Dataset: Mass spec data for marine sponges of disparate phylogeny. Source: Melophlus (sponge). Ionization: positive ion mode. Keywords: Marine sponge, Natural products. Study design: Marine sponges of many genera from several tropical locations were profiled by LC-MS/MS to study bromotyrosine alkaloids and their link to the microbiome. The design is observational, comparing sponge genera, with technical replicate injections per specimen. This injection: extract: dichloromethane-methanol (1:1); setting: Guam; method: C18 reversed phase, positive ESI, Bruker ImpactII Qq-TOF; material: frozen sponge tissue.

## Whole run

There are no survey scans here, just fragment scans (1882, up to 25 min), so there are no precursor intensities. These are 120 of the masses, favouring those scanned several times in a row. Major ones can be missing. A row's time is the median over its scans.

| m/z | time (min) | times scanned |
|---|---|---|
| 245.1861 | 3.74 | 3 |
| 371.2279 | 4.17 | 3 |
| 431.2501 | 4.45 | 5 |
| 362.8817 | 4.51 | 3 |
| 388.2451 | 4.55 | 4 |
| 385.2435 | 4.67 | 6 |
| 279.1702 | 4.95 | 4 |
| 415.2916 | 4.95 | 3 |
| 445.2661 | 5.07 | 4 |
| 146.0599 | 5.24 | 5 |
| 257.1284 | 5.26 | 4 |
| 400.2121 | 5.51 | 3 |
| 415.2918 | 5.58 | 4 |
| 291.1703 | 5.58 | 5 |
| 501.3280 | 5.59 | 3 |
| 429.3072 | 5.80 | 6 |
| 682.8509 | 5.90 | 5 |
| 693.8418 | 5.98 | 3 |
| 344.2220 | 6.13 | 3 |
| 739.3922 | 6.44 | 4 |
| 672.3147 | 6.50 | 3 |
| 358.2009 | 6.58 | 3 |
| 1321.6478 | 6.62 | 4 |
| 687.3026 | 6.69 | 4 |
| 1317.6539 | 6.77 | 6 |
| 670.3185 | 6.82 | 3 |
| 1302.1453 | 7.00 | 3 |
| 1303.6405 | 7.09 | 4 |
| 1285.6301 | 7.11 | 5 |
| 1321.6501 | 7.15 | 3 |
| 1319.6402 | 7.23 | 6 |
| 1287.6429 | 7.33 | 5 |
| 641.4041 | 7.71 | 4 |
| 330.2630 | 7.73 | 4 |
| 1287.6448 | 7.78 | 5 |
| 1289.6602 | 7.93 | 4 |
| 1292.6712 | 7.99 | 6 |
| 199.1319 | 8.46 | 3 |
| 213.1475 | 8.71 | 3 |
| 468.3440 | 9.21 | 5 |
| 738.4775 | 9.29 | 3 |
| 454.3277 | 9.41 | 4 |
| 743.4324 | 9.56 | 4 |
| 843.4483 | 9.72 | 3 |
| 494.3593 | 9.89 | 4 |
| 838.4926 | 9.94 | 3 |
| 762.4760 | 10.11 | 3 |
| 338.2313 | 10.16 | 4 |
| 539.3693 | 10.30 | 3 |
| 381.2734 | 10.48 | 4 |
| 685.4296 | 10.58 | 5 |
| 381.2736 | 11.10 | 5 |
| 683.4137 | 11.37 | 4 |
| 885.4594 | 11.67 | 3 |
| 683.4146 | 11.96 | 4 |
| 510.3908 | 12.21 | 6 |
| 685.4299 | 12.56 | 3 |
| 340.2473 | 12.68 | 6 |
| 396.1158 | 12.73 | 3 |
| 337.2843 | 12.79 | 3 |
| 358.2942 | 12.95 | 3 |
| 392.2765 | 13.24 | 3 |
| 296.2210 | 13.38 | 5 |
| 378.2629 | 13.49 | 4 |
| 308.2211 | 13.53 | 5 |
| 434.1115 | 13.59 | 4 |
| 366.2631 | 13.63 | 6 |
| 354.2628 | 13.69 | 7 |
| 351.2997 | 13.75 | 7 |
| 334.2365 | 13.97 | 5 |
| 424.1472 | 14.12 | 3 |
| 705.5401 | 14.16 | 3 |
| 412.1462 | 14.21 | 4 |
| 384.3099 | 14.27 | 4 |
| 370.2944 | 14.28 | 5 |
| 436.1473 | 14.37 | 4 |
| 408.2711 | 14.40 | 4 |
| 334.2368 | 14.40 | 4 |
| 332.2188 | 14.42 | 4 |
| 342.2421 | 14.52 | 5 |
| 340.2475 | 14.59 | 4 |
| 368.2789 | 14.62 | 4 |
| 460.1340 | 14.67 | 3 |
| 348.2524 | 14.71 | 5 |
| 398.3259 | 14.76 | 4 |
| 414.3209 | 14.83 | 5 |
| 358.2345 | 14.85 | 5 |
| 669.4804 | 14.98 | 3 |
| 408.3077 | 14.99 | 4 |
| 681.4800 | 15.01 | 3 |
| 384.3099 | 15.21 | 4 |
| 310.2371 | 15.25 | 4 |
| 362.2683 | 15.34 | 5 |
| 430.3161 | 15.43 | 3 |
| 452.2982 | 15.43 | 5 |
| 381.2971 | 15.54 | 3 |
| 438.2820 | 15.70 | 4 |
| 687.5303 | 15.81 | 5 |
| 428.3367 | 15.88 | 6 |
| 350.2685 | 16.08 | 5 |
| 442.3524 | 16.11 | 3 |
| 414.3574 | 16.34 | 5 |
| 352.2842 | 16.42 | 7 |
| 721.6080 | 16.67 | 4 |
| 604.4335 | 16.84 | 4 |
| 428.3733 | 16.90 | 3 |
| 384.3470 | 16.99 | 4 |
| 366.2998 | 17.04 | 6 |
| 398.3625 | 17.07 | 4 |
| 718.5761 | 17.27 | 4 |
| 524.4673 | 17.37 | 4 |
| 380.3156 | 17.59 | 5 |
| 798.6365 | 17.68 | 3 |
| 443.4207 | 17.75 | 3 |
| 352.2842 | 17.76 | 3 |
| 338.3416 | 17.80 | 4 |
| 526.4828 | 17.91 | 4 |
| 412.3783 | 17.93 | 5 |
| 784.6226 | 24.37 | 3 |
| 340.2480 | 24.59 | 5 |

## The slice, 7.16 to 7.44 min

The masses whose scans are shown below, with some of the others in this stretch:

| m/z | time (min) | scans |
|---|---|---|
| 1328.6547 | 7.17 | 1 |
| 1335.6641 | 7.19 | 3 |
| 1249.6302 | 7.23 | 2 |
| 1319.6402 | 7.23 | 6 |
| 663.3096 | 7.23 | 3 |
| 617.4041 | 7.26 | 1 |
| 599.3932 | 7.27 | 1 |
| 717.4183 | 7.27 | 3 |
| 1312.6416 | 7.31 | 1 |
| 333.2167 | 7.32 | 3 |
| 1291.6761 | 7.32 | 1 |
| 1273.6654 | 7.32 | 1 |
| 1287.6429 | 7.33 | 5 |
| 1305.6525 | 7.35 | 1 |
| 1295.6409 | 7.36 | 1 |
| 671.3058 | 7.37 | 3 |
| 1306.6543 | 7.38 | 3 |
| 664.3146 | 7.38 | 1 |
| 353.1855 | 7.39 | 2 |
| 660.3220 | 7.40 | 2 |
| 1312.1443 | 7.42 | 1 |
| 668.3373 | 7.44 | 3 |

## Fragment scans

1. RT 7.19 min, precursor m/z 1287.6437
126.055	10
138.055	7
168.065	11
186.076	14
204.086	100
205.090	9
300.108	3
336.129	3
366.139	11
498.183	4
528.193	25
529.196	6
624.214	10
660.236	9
Tentatively Sarasinoside M, CC(=O)NC1C(OC2COC(OC3CCC4(C)C5=CCC6(C)C(=C(CCC4C3(C)C)O5)CCC6C(C)CC(=O)C=C(C)C)C(OC3OC(COC4OC(CO)C(O)C(O)C4OC4OC(CO)C(O)C(O)C4O)C(O)C(O)C3NC(C)=O)C2O)OC(CO)C(O)C1O or a related isomer (C62H98N2O27, [M+H-H2O]+). What was isolated is the M+2 isotope of that ion.

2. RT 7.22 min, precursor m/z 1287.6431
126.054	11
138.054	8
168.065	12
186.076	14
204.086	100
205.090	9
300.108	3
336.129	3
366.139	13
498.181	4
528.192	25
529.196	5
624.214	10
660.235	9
Tentatively Sarasinoside M, CC(=O)NC1C(OC2COC(OC3CCC4(C)C5=CCC6(C)C(=C(CCC4C3(C)C)O5)CCC6C(C)CC(=O)C=C(C)C)C(OC3OC(COC4OC(CO)C(O)C(O)C4OC4OC(CO)C(O)C(O)C4O)C(O)C(O)C3NC(C)=O)C2O)OC(CO)C(O)C1O or a related isomer (C62H98N2O27, [M+H-H2O]+). What was isolated is the M+2 isotope of that ion.

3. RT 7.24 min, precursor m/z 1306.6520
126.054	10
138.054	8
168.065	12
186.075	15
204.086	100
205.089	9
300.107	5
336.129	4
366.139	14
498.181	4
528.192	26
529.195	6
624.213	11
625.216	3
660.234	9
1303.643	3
Ion C61H100N3O27+, likely [M+NH4]+ of C61H96N2O27; structure open.
Annotated peaks:
- 126.054: C6H8NO2+
- 138.054: C7H8NO2+
- 168.065: C8H10NO3+
- 186.075: C8H12NO4+
- 204.086: C8H14NO5+
- 300.107: C13H18NO7+
- 366.139: C14H24NO10+

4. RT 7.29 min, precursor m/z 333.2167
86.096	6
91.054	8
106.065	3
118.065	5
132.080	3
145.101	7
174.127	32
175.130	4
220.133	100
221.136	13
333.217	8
Ranked ion formulas (unconfirmed): C19H29N2O3+ 0.77. If right, neutral C19H28N2O3, [M+H]+. If C19H29N2O3+: fragments: 220.133 C13H18NO2+, 174.127 C12H16N+, 145.101 C11H13+, 118.065 C8H8N+, 91.054 C7H7+, 86.096 C5H12N+.

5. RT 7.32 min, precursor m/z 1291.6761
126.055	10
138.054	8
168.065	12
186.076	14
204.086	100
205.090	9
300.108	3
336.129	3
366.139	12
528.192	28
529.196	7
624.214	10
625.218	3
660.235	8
The ion is C62H103N2O26+.
Annotated peaks:
- 126.055: C6H8NO2+
- 138.054: C7H8NO2+
- 168.065: C8H10NO3+
- 186.076: C8H12NO4+
- 204.086: C8H14NO5+
- 366.139: C14H24NO10+

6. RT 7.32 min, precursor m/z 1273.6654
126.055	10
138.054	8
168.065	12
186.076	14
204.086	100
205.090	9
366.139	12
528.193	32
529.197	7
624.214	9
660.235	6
Formula C62H100N2O25, ion [M+H]+. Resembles Sarasinoside G (CC(=O)NC1C(OC2COC(OC3CCC4(C)C5=CCC6(C)C(C(C)CC(=O)C=C(C)C)CCC6(C)C5CCC4C3(C)C)C(OC3OC(COC4OCC(O)C(O)C4OC4OC(CO)C(O)C(O)C4O)C(O)C(O)C3NC(C)=O)C2O)OC(CO)C(O)C1O) but not peak for peak; possibly an isomer. Belongs to Organooxygen compounds.
Annotated peaks:
- 126.055: C6H8NO2+
- 138.054: C7H8NO2+
- 168.065: C8H10NO3+
- 186.076: C8H12NO4+
- 204.086: C8H14NO5+
- 366.139: C14H24NO10+

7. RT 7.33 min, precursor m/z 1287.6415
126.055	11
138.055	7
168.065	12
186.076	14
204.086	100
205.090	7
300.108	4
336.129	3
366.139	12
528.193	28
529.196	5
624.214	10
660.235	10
The ion is C62H99N2O26+. Class: Steroids and steroid derivatives.
Annotated peaks:
- 126.055: C6H8NO2+
- 138.055: C7H8NO2+
- 168.065: C8H10NO3+
- 186.076: C8H12NO4+
- 204.086: C8H14NO5+
- 366.139: C14H24NO10+

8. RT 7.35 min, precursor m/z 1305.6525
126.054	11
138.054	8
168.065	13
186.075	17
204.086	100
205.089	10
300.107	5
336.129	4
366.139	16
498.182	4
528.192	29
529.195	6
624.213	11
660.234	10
The ion is C62H101N2O27+.
Annotated peaks:
- 126.054: C6H8NO2+
- 138.054: C7H8NO2+
- 168.065: C8H10NO3+
- 186.075: C8H12NO4+
- 204.086: C8H14NO5+
- 300.107: C13H18NO7+
- 336.129: C13H22NO9+
- 366.139: C14H24NO10+

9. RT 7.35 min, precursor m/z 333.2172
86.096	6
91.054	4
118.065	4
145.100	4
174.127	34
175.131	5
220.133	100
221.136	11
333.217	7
Ranked ion formulas (unconfirmed): C19H29N2O3+ 0.76. If right, neutral C19H28N2O3, [M+H]+. If C19H29N2O3+: peaks explained: 220.133 C13H18NO2+, 174.127 C12H16N+, 145.100 C11H13+, 86.096 C5H12N+.

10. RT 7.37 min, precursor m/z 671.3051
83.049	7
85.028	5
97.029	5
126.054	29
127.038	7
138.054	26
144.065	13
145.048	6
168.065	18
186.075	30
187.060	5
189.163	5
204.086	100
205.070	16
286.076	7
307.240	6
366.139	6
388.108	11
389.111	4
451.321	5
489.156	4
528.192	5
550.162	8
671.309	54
By mass alone: 144.065 C6H10NO3+, 85.028 C4H5O2+.

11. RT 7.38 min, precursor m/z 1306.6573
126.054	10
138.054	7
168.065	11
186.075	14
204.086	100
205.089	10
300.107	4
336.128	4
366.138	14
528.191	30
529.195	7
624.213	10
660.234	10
The ion is C62H101N2O27+. What was isolated is the M+1 isotope of that ion.

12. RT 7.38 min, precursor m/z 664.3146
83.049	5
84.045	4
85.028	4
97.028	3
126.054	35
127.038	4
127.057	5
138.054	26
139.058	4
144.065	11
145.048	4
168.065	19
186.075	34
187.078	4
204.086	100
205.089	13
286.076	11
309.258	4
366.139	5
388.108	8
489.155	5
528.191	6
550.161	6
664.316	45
Best ion formula, uncertain: C30H50NO15+.
Annotated peaks:
- 83.049: C5H7O+
- 126.054: C6H8NO2+
- 127.038: C6H7O3+
- 138.054: C7H8NO2+
- 144.065: C6H10NO3+
- 145.048: C6H9O4+
- 168.065: C8H10NO3+
- 186.075: C8H12NO4+
- 204.086: C8H14NO5+
- 286.076: C8H16NO10+
- 309.258: C23H33+
- 366.139: C14H24NO10+
- 388.108: C12H22NO13+
- 528.191: C20H34NO15+
- 664.316: C30H50NO15+ precursor

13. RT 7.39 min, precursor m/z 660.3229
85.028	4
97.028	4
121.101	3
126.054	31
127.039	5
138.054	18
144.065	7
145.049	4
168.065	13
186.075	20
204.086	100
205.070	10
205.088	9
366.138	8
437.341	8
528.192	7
Ranked ion formulas (unconfirmed): C31H50NO14+ 0.25. By mass alone: 144.065 C6H10NO3+.

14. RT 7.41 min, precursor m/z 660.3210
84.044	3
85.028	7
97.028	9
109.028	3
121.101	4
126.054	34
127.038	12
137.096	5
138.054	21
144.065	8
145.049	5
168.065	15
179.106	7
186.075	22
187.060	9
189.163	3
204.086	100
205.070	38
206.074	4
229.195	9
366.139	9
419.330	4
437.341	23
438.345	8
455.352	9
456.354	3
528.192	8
Ranked ion formulas (unconfirmed): C31H50NO14+ 0.30. By mass alone: 144.065 C6H10NO3+, 85.028 C4H5O2+.

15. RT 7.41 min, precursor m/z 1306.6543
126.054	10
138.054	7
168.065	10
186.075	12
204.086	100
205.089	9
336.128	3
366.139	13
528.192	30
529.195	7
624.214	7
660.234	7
The ion is C62H101N2O27+. What was isolated is the M+1 isotope of that ion.

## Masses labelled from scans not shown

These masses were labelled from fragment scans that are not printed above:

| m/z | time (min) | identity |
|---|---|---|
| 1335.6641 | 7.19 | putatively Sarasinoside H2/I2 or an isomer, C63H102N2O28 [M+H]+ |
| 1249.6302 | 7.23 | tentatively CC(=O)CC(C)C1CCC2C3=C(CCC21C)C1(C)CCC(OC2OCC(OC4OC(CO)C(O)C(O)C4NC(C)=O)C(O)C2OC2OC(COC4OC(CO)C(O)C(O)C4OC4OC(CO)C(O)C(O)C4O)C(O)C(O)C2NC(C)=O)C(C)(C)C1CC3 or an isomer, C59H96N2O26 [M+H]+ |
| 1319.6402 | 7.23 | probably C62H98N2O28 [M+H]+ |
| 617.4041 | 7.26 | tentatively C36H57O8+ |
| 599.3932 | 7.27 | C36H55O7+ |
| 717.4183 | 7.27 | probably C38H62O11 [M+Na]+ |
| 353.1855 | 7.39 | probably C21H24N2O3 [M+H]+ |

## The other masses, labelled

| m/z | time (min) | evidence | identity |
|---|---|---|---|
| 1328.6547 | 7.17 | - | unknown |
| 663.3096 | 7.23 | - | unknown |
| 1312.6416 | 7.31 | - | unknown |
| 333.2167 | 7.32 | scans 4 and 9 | unknown |
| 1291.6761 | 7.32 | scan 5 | C62H103N2O26+ |
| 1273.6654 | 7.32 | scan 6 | tentatively Sarasinoside G or an isomer, C62H100N2O25 [M+H]+ |
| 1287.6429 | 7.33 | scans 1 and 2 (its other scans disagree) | perhaps an isotope peak of C62H97N2O26+ |
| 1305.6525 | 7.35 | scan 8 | C62H101N2O27+ |
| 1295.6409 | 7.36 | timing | probably [M+Na]+ of the molecule that gives 1273.6654 (tentatively Sarasinoside G or an isomer) |
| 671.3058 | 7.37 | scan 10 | unknown |
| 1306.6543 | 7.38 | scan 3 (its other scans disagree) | probably C61H96N2O27 [M+NH4]+ |
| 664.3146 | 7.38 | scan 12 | tentatively C30H50NO15+ |
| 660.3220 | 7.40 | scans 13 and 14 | unknown |
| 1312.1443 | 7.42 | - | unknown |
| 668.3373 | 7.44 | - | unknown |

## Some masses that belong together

- At 7.32 min, 2 masses probably come from one molecule, tentatively Sarasinoside G or an isomer (C62H100N2O25): 1273.6654 [M+H]+ and 1295.6409 [M+Na]+.